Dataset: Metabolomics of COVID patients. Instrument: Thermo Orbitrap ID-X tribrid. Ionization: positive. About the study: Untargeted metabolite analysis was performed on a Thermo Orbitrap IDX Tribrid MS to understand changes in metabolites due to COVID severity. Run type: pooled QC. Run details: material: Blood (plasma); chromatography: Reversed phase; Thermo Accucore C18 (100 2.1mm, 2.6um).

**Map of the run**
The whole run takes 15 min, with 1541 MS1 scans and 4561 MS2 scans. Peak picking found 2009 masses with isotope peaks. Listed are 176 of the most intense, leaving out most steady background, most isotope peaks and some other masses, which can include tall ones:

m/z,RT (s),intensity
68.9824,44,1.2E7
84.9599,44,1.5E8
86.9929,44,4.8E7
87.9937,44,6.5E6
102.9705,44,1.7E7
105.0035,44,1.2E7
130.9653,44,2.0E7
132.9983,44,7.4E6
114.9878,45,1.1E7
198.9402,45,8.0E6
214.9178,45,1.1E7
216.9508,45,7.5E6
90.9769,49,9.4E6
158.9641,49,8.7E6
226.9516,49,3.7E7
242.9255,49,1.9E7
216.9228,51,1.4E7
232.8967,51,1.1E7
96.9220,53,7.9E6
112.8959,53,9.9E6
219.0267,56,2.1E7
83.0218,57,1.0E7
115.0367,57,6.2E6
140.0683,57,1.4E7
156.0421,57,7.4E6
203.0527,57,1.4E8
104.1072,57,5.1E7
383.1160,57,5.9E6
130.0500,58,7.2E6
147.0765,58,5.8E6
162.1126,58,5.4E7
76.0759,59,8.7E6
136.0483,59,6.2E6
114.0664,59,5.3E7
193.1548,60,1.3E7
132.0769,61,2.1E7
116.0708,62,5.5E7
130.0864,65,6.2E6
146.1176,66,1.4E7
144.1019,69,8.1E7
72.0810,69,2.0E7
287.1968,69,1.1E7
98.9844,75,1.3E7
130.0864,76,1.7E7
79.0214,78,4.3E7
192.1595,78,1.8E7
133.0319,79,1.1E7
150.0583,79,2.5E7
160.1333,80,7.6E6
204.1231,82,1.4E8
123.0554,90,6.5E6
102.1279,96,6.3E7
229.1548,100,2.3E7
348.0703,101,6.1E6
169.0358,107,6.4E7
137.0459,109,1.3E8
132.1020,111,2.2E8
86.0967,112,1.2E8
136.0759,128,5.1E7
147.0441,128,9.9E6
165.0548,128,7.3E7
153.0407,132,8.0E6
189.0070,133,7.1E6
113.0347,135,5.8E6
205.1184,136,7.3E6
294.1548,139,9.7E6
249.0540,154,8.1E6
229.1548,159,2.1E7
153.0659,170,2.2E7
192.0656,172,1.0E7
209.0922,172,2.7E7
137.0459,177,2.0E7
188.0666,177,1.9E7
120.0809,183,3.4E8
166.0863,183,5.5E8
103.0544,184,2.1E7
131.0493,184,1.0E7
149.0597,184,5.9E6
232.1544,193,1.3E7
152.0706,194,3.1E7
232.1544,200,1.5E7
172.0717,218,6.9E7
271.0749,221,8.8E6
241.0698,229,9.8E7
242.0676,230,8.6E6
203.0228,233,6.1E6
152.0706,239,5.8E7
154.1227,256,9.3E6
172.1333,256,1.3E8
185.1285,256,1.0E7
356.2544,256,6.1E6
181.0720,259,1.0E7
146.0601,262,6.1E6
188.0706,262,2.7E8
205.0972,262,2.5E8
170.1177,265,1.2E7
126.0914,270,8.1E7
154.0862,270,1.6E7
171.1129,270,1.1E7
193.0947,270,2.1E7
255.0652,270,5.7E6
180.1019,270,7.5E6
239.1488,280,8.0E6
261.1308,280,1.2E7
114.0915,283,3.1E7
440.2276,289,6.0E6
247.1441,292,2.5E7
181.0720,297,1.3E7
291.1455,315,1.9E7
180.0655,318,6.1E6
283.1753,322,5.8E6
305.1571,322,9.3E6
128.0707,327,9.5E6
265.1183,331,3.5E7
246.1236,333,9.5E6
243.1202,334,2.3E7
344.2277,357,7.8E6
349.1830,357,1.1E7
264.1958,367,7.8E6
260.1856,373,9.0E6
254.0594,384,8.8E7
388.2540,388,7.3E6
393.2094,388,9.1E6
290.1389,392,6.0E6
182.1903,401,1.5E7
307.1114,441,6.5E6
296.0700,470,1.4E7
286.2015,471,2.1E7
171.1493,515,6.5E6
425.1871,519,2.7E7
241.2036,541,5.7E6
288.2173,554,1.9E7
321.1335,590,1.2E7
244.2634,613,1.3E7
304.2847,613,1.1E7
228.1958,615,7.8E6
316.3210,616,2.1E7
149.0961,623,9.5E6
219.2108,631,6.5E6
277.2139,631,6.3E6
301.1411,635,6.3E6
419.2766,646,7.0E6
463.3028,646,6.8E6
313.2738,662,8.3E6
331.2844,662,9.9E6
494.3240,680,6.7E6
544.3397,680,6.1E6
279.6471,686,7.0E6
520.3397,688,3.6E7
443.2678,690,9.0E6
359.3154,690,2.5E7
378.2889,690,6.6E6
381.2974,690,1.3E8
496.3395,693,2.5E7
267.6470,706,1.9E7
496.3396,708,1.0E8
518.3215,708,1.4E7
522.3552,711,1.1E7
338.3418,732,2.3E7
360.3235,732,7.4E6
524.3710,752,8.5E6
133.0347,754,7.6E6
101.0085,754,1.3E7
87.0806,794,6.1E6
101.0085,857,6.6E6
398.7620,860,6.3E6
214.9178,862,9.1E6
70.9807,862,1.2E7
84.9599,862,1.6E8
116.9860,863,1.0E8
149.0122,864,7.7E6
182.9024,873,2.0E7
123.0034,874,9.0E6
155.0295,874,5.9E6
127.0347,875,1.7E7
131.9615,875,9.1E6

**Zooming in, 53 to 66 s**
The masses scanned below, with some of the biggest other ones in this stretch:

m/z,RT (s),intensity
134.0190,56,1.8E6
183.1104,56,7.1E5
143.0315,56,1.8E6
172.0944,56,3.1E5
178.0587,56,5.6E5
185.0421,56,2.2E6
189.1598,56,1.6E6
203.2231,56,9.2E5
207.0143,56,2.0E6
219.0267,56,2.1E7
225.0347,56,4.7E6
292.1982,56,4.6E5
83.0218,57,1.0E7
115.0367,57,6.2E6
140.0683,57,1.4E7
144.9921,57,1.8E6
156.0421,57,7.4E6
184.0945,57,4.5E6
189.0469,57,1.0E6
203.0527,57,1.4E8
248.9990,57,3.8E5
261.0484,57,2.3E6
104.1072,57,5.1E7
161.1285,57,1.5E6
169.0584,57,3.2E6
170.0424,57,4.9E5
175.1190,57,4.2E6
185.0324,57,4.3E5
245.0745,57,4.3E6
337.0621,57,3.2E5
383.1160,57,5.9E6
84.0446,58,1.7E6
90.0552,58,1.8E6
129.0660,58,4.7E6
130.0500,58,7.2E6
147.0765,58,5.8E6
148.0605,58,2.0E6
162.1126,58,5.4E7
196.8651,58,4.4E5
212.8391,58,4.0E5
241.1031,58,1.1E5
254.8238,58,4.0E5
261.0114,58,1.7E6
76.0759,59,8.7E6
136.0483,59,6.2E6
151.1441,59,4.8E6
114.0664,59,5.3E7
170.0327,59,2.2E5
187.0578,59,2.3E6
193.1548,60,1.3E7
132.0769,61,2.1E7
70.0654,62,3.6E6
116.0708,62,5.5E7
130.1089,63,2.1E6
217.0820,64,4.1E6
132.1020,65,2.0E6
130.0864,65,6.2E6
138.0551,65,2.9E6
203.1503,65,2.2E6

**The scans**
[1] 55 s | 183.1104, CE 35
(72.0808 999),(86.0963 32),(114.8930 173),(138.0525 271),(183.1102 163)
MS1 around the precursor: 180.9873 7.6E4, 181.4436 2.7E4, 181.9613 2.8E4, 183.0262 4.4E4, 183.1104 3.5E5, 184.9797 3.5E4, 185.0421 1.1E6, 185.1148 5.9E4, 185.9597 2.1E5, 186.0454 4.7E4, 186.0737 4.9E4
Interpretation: Ion C7H16N2NaO2+, likely [M+Na]+ of C7H16N2O2; structure open. Another ion of the same compound would help confirm this. (p = 0.71).
Fragment ions: 72.0808 = C4H10N+; 138.0525 = C5H9NNaO2+; 183.1102 = C7H16N2NaO2+ precursor

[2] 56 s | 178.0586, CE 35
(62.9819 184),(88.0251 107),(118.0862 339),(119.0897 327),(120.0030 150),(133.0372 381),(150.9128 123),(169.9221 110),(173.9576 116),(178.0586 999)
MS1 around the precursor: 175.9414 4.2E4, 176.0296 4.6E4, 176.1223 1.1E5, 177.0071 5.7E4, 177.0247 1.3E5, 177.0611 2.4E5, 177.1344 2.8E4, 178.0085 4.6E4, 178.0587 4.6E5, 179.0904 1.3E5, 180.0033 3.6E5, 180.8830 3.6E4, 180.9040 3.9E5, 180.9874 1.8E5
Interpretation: [M+Na]+ of C6H9N3O2, probably histidine, NC(Cc1c[nH]cn1)C(=O)O.

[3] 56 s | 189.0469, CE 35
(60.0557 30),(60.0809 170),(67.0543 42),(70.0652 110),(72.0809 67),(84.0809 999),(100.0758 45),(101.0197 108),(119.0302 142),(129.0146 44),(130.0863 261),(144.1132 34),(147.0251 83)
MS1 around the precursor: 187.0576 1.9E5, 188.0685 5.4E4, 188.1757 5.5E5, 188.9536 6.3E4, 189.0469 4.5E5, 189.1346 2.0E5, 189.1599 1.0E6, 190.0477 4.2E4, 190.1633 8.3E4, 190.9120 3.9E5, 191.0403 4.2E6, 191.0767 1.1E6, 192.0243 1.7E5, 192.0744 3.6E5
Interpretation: No formula scored well. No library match. The spectrum may be mixed.

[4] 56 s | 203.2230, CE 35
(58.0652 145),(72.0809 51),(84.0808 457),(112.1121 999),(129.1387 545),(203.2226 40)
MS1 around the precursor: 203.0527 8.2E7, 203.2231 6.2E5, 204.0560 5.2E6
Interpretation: Spermine, C10H26N4, [M+H]+, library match (level 2). SMILES NCCCNCCCCNCCCN. Belongs to Organic nitrogen compounds > Organonitrogen compounds.
Fragment ions: 58.0652 = C3H8N+; 72.0809 = C4H10N+; 84.0808 = C5H10N+; 129.1387 = C7H17N2+; 203.2226 = C10H27N4+ precursor

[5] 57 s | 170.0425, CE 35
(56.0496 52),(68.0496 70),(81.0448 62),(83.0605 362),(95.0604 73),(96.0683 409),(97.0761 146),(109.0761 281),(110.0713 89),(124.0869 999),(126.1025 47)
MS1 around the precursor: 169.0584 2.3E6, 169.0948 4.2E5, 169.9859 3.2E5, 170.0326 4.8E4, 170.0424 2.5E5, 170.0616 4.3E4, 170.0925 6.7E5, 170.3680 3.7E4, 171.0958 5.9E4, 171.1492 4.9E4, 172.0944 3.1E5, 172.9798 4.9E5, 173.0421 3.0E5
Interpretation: The ion is C5H9NNaO4+. Another ion of the same compound would help confirm this. Much of the strong signal is not assigned to this ion. The spectrum may be mixed.

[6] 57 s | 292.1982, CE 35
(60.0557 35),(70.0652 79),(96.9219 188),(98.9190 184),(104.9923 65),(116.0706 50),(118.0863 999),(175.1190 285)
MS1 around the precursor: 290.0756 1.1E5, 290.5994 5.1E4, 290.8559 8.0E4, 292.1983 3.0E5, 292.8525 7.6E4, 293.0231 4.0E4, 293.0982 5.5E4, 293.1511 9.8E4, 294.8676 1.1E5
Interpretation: Low-mass fragments fit 118.0863 C5H12NO2+, 116.0706 C5H10NO2+, 70.0652 C4H8N+. No formula scored well. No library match.

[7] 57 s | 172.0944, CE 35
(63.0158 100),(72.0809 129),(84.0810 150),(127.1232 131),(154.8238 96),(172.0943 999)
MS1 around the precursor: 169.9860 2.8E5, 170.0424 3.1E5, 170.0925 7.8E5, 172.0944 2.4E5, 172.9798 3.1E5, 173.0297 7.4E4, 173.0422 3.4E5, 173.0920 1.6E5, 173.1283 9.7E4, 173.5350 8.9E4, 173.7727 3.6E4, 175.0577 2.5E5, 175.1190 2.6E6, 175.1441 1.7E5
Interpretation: The ion is C6H15NNaO3+. Another ion of the same compound would help confirm this.

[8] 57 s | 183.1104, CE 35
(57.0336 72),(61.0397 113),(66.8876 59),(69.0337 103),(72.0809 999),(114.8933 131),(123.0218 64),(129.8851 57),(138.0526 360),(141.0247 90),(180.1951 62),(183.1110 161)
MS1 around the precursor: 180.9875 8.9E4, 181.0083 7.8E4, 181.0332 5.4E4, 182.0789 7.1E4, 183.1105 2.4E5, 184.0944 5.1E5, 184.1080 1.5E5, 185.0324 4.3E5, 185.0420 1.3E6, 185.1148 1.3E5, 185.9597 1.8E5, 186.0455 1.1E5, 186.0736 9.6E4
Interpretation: Ion C7H16N2NaO2+, likely [M+Na]+ of C7H16N2O2; structure open. Another ion of the same compound would help confirm this. (p = 0.72).
Fragment ions: 57.0336 = C3H5O+; 69.0337 = C4H5O+; 72.0809 = C4H10N+; 138.0526 = C5H9NNaO2+; 183.1110 = C7H16N2NaO2+ precursor

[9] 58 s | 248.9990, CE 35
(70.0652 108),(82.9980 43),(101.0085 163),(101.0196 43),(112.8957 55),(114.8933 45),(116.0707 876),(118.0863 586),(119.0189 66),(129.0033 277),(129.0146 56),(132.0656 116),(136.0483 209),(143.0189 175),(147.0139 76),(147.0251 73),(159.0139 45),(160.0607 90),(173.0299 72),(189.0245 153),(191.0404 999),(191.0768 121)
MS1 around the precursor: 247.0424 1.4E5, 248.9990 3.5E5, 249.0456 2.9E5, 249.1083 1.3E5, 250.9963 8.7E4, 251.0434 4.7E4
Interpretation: No formula scored well. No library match. The spectrum may be mixed.

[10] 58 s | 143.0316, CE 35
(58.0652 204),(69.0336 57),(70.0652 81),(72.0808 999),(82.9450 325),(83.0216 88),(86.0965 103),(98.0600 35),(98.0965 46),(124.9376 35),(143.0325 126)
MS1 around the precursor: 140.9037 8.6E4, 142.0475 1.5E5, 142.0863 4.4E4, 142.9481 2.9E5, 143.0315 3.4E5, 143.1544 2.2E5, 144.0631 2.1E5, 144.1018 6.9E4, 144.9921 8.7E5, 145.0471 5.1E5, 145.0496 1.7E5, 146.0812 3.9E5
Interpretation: No formula scored well. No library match. The spectrum may be mixed.

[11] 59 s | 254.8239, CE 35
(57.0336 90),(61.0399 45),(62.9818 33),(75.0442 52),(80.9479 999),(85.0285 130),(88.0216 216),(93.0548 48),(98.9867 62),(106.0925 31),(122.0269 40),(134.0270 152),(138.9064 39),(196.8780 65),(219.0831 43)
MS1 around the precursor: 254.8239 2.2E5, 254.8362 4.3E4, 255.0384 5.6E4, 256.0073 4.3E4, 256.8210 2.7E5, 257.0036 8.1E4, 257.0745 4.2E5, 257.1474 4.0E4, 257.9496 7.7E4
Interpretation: No formula scored well. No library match.

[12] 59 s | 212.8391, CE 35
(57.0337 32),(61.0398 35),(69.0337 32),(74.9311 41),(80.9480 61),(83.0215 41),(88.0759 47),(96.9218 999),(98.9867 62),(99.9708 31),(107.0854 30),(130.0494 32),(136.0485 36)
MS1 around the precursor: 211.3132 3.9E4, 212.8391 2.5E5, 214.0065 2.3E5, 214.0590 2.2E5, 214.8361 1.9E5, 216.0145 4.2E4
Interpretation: Reads as salt cluster ion (Cl3Na3K+). (p = 0.97)

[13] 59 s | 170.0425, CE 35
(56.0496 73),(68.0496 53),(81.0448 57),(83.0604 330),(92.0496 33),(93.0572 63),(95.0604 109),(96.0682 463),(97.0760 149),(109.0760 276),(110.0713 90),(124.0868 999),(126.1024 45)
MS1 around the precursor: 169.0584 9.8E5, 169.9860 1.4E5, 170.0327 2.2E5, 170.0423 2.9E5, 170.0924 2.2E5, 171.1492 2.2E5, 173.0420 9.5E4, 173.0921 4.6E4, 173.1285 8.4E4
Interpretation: The ion is C5H9NNaO4+. Another ion of the same compound would help confirm this. Much of the strong signal is not assigned to this ion. The spectrum may be mixed.

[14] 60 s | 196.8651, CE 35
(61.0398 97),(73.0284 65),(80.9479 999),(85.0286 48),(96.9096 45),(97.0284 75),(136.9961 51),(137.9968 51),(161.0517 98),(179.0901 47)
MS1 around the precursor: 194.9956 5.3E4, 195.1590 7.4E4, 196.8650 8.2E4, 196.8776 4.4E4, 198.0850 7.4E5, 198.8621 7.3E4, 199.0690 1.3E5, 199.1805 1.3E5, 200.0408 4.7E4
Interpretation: No formula scored well. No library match.

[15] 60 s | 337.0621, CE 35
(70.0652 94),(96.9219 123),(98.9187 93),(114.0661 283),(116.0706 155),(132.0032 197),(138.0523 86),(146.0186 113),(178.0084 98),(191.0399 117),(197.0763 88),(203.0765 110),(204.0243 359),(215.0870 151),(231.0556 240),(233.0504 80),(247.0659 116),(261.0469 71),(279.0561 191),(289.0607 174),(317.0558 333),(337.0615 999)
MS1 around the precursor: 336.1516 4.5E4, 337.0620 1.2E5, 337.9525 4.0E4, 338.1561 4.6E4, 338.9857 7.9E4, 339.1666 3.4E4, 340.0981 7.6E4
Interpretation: Losses from the precursor: HF to 317.0558. Low-mass fragments fit 116.0706 C5H10NO2+, 114.0661 C4H8N3O+, 70.0652 C4H8N+. Commonly read as 70.0652 (proline immonium), though other structures fit. No formula scored well. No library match.

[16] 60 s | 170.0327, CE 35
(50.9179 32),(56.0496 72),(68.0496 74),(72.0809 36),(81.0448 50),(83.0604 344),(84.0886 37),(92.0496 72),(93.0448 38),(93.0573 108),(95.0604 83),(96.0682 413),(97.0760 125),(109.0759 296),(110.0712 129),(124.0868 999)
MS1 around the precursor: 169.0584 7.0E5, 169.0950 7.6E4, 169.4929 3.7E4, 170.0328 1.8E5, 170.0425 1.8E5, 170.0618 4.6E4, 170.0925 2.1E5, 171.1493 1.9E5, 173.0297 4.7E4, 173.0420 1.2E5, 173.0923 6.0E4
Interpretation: Best ion formula, uncertain: C4H9KN3O2+. Another ion of the same compound would help confirm this. Much of the strong signal is not assigned to this ion. The spectrum may be mixed.

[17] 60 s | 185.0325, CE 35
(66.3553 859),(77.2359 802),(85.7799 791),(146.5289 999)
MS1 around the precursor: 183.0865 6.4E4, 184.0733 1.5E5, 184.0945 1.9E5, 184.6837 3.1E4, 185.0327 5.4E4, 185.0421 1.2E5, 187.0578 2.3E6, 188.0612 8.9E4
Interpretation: Best ion formula, uncertain: C5H10KN2O3+. Another ion of the same compound would help confirm this. Much of the strong signal is not assigned to this ion. The spectrum may be mixed.

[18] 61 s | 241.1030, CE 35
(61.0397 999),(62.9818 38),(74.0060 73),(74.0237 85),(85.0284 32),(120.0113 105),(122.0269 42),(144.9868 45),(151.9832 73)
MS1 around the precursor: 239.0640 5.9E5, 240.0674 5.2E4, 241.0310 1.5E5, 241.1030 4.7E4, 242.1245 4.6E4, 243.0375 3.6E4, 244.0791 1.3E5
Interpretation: Losses from the precursor: C6H12O6 to 61.0397. Low-mass fragments fit 74.0237 C2H4NO2+. Tentative formulas, best first: C7H17N2O7+, score 0.24. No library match. The spectrum may be mixed.

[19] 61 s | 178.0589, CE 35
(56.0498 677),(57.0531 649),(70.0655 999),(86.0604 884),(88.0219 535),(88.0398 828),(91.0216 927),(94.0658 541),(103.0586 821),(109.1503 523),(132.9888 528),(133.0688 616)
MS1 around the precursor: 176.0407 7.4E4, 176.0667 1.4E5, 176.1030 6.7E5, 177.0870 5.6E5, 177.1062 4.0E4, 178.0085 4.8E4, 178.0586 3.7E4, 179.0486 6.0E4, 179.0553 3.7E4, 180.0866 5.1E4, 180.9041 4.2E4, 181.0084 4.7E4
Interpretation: Best ion formula, uncertain: C6H9N3NaO2+. This scan alone may not settle the call. The spectrum may be mixed.

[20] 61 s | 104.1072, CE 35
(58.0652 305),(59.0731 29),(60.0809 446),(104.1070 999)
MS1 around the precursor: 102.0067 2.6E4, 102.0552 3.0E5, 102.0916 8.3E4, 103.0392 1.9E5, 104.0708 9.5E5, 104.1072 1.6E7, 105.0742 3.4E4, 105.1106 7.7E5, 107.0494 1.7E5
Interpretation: [M]+ of C5H14NO: Choline, C[N+](C)(C)CCO. (p = 0.93). Class: Organonitrogen compounds.
Chance of each structure for C5H14NO [M]+: Choline, C[N+](C)(C)CCO, p=93%; something else, p=7%
Fragment ions: 58.0652 = C3H8N+ dimethyliminium; 60.0809 = C3H10N+ protonated trimethylamine; 104.1070 = C5H14NO+ precursor

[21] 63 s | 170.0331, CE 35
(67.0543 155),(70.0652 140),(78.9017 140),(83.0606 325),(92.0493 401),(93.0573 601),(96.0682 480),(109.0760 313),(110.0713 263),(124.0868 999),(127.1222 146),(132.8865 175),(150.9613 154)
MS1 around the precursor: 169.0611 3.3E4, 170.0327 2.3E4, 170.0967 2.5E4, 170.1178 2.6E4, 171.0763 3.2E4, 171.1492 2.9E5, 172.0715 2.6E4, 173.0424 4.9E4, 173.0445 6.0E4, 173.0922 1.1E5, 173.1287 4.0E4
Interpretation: No formula scored well. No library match. The spectrum may be mixed.

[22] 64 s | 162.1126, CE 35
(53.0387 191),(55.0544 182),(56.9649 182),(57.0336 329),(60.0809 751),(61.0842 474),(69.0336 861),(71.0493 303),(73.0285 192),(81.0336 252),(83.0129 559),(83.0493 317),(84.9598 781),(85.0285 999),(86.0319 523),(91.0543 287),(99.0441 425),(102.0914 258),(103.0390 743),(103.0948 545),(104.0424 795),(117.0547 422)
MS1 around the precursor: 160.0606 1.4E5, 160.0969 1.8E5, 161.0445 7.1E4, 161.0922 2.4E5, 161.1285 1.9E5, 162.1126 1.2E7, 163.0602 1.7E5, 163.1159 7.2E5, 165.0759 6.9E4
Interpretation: Tentatively Carnitine, C[N+](C)(C)CC(O)CC(=O)O (C7H16NO3, [M]+). (p = 0.65).
Chance of each structure for C7H16NO3 [M]+: Carnitine, C[N+](C)(C)CC(O)CC(=O)O, p=65%; something else, p=35%
Fragment ions: 53.0387 = C4H5+; 55.0544 = C4H7+; 57.0336 = C3H5O+; 60.0809 = C3H10N+; 69.0336 = C4H5O+; 71.0493 = C4H7O+; 73.0285 = C3H5O2+; 81.0336 = C5H5O+; 83.0129 = C4H3O2+; 83.0493 = C5H7O+; 85.0285 = C4H5O2+; 91.0543 = C7H7+; 99.0441 = C5H7O2+; 102.0914 = C5H12NO+; 103.0390 = C4H7O3+; 117.0547 = C5H9O3+

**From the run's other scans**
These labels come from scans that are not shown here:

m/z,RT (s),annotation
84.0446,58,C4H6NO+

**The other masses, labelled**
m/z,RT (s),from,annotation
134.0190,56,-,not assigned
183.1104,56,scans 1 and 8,probably C7H16N2O2 [M+Na]+
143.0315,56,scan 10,not assigned
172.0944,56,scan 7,probably C6H15NNaO3+
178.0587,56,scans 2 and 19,"likely histidine, C6H9N3O2 [M+Na]+"
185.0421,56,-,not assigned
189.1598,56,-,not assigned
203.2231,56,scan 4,"putatively Spermine, C10H26N4 [M+H]+"
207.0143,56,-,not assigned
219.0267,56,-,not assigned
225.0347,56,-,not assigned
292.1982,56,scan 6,not assigned
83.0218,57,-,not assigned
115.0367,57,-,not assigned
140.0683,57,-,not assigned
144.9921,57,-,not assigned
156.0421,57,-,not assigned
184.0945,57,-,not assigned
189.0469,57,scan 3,not assigned
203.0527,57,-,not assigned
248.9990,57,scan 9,not assigned
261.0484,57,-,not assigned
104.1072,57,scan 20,"Choline, C5H14NO [M]+"
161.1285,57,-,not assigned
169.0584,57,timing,probably [M+Na]+ of the molecule that gives 185.0324 (tentatively C5H10N2O3)
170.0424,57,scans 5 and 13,probably C5H9NNaO4+ (the spectrum may be mixed)
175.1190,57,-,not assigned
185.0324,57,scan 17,"tentatively C5H10KN2O3+ (the spectrum may be mixed), which with 147.0765 and 169.0584 fits [M+K]+ of C5H10N2O3"
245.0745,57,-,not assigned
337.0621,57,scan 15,not assigned
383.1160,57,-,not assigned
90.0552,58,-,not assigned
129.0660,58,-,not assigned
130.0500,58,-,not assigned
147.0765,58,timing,probably [M+H]+ of the molecule that gives 185.0324 (tentatively C5H10N2O3)
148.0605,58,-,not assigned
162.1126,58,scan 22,"tentatively Carnitine, C7H16NO3 [M]+"
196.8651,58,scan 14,not assigned
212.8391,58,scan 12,probably a salt cluster ion
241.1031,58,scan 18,not assigned
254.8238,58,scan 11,not assigned
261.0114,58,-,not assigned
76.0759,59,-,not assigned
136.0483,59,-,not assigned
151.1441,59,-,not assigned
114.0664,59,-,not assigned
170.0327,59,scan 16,tentatively C4H9KN3O2+ (the spectrum may be mixed)
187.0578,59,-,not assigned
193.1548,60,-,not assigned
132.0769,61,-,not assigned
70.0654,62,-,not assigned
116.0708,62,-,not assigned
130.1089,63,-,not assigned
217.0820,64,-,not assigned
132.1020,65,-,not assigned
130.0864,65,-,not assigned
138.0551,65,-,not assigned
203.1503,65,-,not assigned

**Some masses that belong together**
- At 57 s, 3 masses probably come from one molecule, C5H10N2O3: 185.0324 [M+K]+, 147.0765 [M+H]+ and 169.0584 [M+Na]+.